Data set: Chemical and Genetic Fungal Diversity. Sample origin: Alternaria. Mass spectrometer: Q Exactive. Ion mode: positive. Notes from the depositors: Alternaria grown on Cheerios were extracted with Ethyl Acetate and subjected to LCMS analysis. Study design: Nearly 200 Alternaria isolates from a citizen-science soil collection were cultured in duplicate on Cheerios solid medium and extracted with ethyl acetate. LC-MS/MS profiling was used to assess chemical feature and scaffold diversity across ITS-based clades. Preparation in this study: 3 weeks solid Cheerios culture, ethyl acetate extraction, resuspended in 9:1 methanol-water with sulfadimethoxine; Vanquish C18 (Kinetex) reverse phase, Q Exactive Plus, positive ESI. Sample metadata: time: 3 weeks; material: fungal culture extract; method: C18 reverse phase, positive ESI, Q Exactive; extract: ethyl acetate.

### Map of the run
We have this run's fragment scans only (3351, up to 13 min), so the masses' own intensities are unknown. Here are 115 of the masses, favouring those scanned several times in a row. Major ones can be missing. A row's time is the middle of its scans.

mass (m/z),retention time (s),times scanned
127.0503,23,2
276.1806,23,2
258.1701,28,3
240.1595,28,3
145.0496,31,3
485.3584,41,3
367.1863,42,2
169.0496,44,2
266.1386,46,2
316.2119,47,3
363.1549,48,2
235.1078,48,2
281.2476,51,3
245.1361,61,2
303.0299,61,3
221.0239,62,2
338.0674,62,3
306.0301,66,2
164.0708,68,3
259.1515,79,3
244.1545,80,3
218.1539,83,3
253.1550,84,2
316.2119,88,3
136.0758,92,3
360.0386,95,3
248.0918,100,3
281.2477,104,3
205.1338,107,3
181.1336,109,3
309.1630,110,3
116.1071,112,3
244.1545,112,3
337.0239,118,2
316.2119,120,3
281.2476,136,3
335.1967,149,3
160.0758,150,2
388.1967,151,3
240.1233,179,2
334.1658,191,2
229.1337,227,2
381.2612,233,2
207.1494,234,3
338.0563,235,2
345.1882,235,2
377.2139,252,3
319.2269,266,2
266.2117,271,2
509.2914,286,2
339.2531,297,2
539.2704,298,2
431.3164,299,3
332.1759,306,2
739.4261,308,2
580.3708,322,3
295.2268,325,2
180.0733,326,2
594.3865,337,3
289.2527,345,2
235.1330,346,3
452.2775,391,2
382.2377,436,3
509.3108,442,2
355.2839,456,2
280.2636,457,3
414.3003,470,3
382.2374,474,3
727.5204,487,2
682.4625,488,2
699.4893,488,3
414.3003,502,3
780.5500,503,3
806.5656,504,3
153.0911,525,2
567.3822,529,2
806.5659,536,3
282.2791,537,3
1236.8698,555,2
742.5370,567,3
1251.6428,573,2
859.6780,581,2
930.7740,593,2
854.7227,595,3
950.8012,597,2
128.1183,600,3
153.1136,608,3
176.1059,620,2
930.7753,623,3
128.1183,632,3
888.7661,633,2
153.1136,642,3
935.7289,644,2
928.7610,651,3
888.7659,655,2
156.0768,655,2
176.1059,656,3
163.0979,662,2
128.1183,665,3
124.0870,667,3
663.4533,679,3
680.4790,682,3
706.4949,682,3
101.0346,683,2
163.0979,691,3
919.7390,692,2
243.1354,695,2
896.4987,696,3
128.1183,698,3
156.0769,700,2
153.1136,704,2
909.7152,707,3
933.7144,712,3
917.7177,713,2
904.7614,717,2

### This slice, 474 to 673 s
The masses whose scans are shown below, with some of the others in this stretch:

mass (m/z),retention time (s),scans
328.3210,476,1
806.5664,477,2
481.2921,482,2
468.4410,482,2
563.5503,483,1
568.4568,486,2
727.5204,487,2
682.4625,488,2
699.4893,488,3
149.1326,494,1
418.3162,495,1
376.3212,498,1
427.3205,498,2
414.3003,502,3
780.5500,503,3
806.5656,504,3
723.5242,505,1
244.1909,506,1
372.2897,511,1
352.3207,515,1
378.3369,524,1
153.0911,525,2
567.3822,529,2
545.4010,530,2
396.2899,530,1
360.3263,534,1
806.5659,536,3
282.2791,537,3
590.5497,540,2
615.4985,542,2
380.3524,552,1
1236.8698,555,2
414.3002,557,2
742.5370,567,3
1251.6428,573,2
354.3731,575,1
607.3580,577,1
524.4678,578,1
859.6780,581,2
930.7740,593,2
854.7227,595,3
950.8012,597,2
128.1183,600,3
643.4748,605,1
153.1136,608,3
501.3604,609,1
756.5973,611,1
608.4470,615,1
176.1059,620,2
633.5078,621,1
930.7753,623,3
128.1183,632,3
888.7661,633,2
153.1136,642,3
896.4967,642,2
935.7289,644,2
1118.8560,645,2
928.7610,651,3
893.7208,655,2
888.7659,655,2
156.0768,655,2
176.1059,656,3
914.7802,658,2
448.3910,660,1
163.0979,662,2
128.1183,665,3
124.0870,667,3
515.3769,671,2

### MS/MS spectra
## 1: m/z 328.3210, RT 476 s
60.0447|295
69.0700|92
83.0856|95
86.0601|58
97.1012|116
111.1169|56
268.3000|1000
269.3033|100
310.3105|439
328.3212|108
Level 3: related to the [M+H]+ ion of N-(10-hydroxy-10-methylundecyl)acetamide, CC(=O)NCCCCCCCCCC(C)(C)O, with +C6H12 (+84.0939 Da). That gives C20H41NO2 ([M+H]+). Treat the relationship as a lead only.
Peak formulas, by exact mass: 328.3212 C20H42NO2+ (precursor); 310.3105 C20H40NO+ (loss of H2O); 268.3000 C18H38N+ (loss of C2H4O2); 111.1169 C8H15+; 97.1012 C7H13+; 83.0856 C6H11+; 69.0700 C5H9+; 60.0447 C2H6NO+

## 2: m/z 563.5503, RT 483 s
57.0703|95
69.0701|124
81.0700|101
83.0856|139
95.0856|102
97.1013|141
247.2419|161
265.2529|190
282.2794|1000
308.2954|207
Ion formula C36H71N2O2+; adduct and structure open.
Peak formulas, by exact mass: 308.2954 C20H38NO+; 282.2794 C18H36NO+; 265.2529 C18H33O+; 247.2419 C18H31+; 97.1013 C7H13+; 95.0856 C7H11+; 83.0856 C6H11+; 81.0700 C6H9+; 69.0701 C5H9+; 57.0703 C4H9+

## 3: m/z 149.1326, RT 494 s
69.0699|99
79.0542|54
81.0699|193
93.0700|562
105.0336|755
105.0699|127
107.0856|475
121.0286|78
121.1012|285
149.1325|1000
Ion formula C11H17+; adduct and structure open.
Peak formulas, by exact mass: 149.1325 C11H17+ (precursor); 121.1012 C9H13+ (loss of C2H4); 107.0856 C8H11+ (loss of C3H6); 105.0699 C8H9+ (loss of C3H8); 93.0700 C7H9+ (loss of C4H8); 81.0699 C6H9+ (loss of C5H8); 79.0542 C6H7+ (loss of C5H10); 69.0699 C5H9+ (loss of C6H8)

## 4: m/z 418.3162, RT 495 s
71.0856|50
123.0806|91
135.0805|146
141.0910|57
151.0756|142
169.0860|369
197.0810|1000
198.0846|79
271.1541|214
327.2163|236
Likely formula C22H40O6 ([M+NH4]+, ion C22H44NO6+).
Peak formulas, by exact mass: 197.0810 C10H13O4+; 169.0860 C9H13O3+; 151.0756 C9H11O2+; 141.0910 C8H13O2+; 135.0805 C9H11O+; 123.0806 C8H11O+; 71.0856 C5H11+

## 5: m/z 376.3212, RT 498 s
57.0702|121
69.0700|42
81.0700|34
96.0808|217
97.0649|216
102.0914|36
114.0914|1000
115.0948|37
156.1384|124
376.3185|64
Ion formula C24H42NO2+; adduct and structure open.
Peak formulas, by exact mass: 376.3185 C24H42NO2+ (precursor); 156.1384 C9H18NO+; 114.0914 C6H12NO+; 97.0649 C6H9O+; 96.0808 C6H10N+; 69.0700 C5H9+; 57.0702 C4H9+

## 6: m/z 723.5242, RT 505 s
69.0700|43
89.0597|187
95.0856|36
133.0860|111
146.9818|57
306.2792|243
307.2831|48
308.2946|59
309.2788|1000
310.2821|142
Ion formula C38H75O12+; adduct and structure open.
Peak formulas, by exact mass: 309.2788 C20H37O2+; 133.0860 C6H13O3+; 89.0597 C4H9O2+; 69.0700 C5H9+

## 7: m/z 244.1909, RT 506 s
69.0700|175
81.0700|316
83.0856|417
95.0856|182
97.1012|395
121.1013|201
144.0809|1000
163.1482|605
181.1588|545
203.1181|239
Likely formula C13H25NO3 ([M+H]+, ion C13H26NO3+).
Peak formulas, by exact mass: 181.1588 C12H21O+ (loss of CH5NO2); 163.1482 C12H19+; 121.1013 C9H13+; 97.1012 C7H13+ (loss of C6H13NO3); 95.0856 C7H11+ (loss of C6H15NO3); 83.0856 C6H11+ (loss of C7H15NO3); 81.0700 C6H9+ (loss of C7H17NO3); 69.0700 C5H9+ (loss of C8H17NO3)
Candidates for C13H25NO3 [M+H]+, with the chance of each: 13-amino-13-oxotridecanoic acid, NC(=O)CCCCCCCCCCCC(=O)O (in silico): 0.13; other: 0.87

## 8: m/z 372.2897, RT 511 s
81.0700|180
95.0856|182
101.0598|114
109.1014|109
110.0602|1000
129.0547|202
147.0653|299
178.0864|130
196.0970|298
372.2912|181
Likely formula C24H37NO2 ([M+H]+, ion C24H38NO2+).
Peak formulas, by exact mass: 372.2912 C24H38NO2+ (precursor); 178.0864 C10H12NO2+ (loss of C14H26); 110.0602 C6H8NO+; 109.1014 C8H13+; 101.0598 C5H9O2+; 95.0856 C7H11+; 81.0700 C6H9+

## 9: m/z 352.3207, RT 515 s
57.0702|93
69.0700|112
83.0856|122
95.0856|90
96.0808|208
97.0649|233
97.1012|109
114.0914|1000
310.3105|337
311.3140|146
Ion formula C22H42NO2+; adduct and structure open.
Peak formulas, by exact mass: 310.3105 C20H40NO+ (loss of C2H2O); 114.0914 C6H12NO+; 97.1012 C7H13+; 97.0649 C6H9O+; 96.0808 C6H10N+; 95.0856 C7H11+; 83.0856 C6H11+; 69.0700 C5H9+; 57.0702 C4H9+

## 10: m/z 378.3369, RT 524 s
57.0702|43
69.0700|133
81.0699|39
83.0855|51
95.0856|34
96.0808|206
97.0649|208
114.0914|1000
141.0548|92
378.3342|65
Tentative composition C24H44NO2+.
Peak formulas, by exact mass: 378.3342 C24H44NO2+ (precursor); 114.0914 C6H12NO+; 97.0649 C6H9O+; 96.0808 C6H10N+; 83.0855 C6H11+; 69.0700 C5H9+; 57.0702 C4H9+

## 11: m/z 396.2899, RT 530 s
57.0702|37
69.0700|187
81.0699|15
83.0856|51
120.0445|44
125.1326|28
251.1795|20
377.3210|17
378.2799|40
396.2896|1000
Ion formula C26H38NO2+; adduct and structure open.
Peak formulas, by exact mass: 396.2896 C26H38NO2+ (precursor); 378.2799 C26H36NO+ (loss of H2O); 251.1795 C19H23+ (loss of C7H15NO2); 125.1326 C9H17+; 120.0445 C7H6NO+; 83.0856 C6H11+; 81.0699 C6H9+; 69.0700 C5H9+; 57.0702 C4H9+

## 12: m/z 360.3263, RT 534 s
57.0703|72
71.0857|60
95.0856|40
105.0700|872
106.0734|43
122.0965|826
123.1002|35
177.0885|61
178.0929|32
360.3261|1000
Likely formula C24H41NO ([M+H]+, ion C24H42NO+).
Peak formulas, by exact mass: 360.3261 C24H42NO+ (precursor); 122.0965 C8H12N+; 105.0700 C8H9+; 95.0856 C7H11+; 71.0857 C5H11+; 57.0703 C4H9+

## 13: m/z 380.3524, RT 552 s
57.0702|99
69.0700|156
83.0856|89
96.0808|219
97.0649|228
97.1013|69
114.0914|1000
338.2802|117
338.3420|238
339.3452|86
Tentative composition C24H46NO2+.
Peak formulas, by exact mass: 338.3420 C22H44NO+ (loss of C2H2O); 114.0914 C6H12NO+; 97.1013 C7H13+; 97.0649 C6H9O+; 96.0808 C6H10N+; 83.0856 C6H11+; 69.0700 C5H9+; 57.0702 C4H9+
Candidates for C24H45NO2 [M+H]+, with the chance of each: 1-octadecanoylazepan-2-one, CCCCCCCCCCCCCCCCCC(=O)N1CCCCCC1=O: 0.10; other: 0.90

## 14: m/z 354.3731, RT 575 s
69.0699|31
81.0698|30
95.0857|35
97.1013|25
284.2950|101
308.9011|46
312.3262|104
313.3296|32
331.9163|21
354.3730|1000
Tentative composition C23H48NO+.
Peak formulas, by exact mass: 354.3730 C23H48NO+ (precursor); 312.3262 C20H42NO+ (loss of C3H6); 284.2950 C18H38NO+ (loss of C5H10); 97.1013 C7H13+; 95.0857 C7H11+; 81.0698 C6H9+; 69.0699 C5H9+

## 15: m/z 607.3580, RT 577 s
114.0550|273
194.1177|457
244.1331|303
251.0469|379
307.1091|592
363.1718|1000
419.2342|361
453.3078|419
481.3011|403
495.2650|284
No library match. No confident formula. Low-mass fragments fit 114.0550 C5H8NO2+.

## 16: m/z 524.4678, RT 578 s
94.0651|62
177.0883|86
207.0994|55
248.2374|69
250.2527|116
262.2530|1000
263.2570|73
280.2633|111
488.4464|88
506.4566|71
A weak lead: Cer 32:2;O3, C32H61NO4, [M+H]+.
Peak formulas, by exact mass: 506.4566 C32H60NO3+ (loss of H2O); 488.4464 C32H58NO2+ (loss of 2 H2O); 280.2633 C18H34NO+; 262.2530 C18H32N+; 250.2527 C17H32N+; 248.2374 C17H30N+; 94.0651 C6H8N+

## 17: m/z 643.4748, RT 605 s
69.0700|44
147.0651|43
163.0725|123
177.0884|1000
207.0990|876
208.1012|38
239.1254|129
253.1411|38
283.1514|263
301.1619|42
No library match. No confident formula.

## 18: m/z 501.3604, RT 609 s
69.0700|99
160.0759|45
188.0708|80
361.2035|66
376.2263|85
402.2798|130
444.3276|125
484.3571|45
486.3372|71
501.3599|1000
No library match. No confident formula. Low-mass fragments fit 69.0700 C5H9+.

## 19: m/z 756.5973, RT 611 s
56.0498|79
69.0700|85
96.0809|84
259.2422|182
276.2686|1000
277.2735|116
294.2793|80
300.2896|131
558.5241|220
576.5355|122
Likely formula C43H81NO9 ([M+H]+, ion C43H82NO9+).
Peak formulas, by exact mass: 576.5355 C37H70NO3+ (loss of C6H12O6); 558.5241 C37H68NO2+ (loss of C6H14O7); 300.2896 C18H38NO2+; 294.2793 C19H36NO+; 276.2686 C19H34N+; 259.2422 C19H31+; 96.0809 C6H10N+; 69.0700 C5H9+; 56.0498 C3H6N+

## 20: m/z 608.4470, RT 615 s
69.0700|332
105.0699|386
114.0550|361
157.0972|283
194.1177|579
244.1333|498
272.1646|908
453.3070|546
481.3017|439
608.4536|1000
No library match. Tentative formulas, best first: C30H62N3O9+, score 0.13. Low-mass fragments fit 157.0972 C7H13N2O2+, 114.0550 C5H8NO2+, 105.0699 C8H9+, 69.0700 C5H9+.

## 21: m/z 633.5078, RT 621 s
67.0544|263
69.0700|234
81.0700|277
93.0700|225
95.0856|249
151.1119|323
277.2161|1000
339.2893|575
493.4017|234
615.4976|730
Ion formula C39H69O6+; adduct and structure open.
Peak formulas, by exact mass: 615.4976 C39H67O5+ (loss of H2O); 339.2893 C21H39O3+; 277.2161 C18H29O2+; 151.1119 C10H15O+; 95.0856 C7H11+; 93.0700 C7H9+; 81.0700 C6H9+; 69.0700 C5H9+; 67.0544 C5H7+

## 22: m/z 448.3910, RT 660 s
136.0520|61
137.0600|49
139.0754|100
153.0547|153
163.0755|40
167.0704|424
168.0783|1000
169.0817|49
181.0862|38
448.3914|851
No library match. Tentative formulas, best first: C25H55NO3P+, score 0.11. Low-mass fragments fit 167.0704 C9H11O3+, 153.0547 C8H9O3+.

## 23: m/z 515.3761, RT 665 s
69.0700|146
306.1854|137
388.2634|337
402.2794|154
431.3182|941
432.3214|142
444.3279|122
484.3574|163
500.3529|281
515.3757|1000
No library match. No confident formula. Low-mass fragments fit 69.0700 C5H9+.

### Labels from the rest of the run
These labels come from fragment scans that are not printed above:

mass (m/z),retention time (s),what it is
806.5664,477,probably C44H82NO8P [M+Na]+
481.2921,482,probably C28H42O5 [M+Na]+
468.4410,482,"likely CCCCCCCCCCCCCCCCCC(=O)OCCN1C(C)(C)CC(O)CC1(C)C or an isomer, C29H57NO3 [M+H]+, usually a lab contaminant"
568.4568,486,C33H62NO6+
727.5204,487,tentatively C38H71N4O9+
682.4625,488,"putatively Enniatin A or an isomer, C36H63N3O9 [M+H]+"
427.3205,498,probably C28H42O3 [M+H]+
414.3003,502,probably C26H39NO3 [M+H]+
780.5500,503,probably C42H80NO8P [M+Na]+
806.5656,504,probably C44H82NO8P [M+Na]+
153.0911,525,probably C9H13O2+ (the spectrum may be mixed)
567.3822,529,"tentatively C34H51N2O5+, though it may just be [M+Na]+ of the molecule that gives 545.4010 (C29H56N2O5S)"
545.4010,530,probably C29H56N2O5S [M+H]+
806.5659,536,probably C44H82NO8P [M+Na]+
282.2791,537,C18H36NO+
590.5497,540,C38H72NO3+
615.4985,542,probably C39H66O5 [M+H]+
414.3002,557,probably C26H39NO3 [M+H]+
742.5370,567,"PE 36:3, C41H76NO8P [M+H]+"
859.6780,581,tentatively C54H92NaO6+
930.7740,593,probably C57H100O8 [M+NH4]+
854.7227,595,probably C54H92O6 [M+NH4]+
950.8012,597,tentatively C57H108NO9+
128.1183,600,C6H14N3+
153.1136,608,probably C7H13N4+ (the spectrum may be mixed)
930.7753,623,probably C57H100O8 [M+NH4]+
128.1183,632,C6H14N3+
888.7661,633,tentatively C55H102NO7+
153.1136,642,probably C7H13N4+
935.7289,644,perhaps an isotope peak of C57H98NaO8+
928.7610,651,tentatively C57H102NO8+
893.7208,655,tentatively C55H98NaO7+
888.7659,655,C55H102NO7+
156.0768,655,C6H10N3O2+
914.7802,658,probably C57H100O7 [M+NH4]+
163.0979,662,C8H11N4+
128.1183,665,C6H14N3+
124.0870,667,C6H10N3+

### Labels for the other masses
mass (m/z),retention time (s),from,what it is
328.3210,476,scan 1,probably C20H41NO2 [M+H]+
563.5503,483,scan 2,C36H71N2O2+
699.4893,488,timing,probably [M+NH4]+ of the molecule that gives 682.4625 (putatively Enniatin A or an isomer)
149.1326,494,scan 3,C11H17+
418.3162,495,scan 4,probably C22H40O6 [M+NH4]+
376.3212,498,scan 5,C24H42NO2+
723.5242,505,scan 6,C38H75O12+
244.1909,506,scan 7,probably C13H25NO3 [M+H]+
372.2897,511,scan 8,probably C24H37NO2 [M+H]+
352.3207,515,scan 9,C22H42NO2+
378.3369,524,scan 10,tentatively C24H44NO2+
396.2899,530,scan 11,C26H38NO2+
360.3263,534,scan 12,probably C24H41NO [M+H]+
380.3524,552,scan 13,tentatively C24H46NO2+
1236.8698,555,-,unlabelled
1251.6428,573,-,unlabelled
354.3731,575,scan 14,tentatively C23H48NO+
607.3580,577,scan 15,unlabelled
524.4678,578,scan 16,"tentatively Cer 32:2;O3, C32H61NO4 [M+H]+"
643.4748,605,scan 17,unlabelled
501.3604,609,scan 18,unlabelled
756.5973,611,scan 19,probably C43H81NO9 [M+H]+
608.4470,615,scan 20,unlabelled
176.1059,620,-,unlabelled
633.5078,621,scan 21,C39H69O6+
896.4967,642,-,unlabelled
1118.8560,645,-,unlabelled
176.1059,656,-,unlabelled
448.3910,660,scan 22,unlabelled
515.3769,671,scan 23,unlabelled

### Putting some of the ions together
- At 488 s, 2 masses probably come from one molecule, putatively Enniatin A or an isomer (C36H63N3O9): 682.4625 [M+H]+ and 699.4893 [M+NH4]+.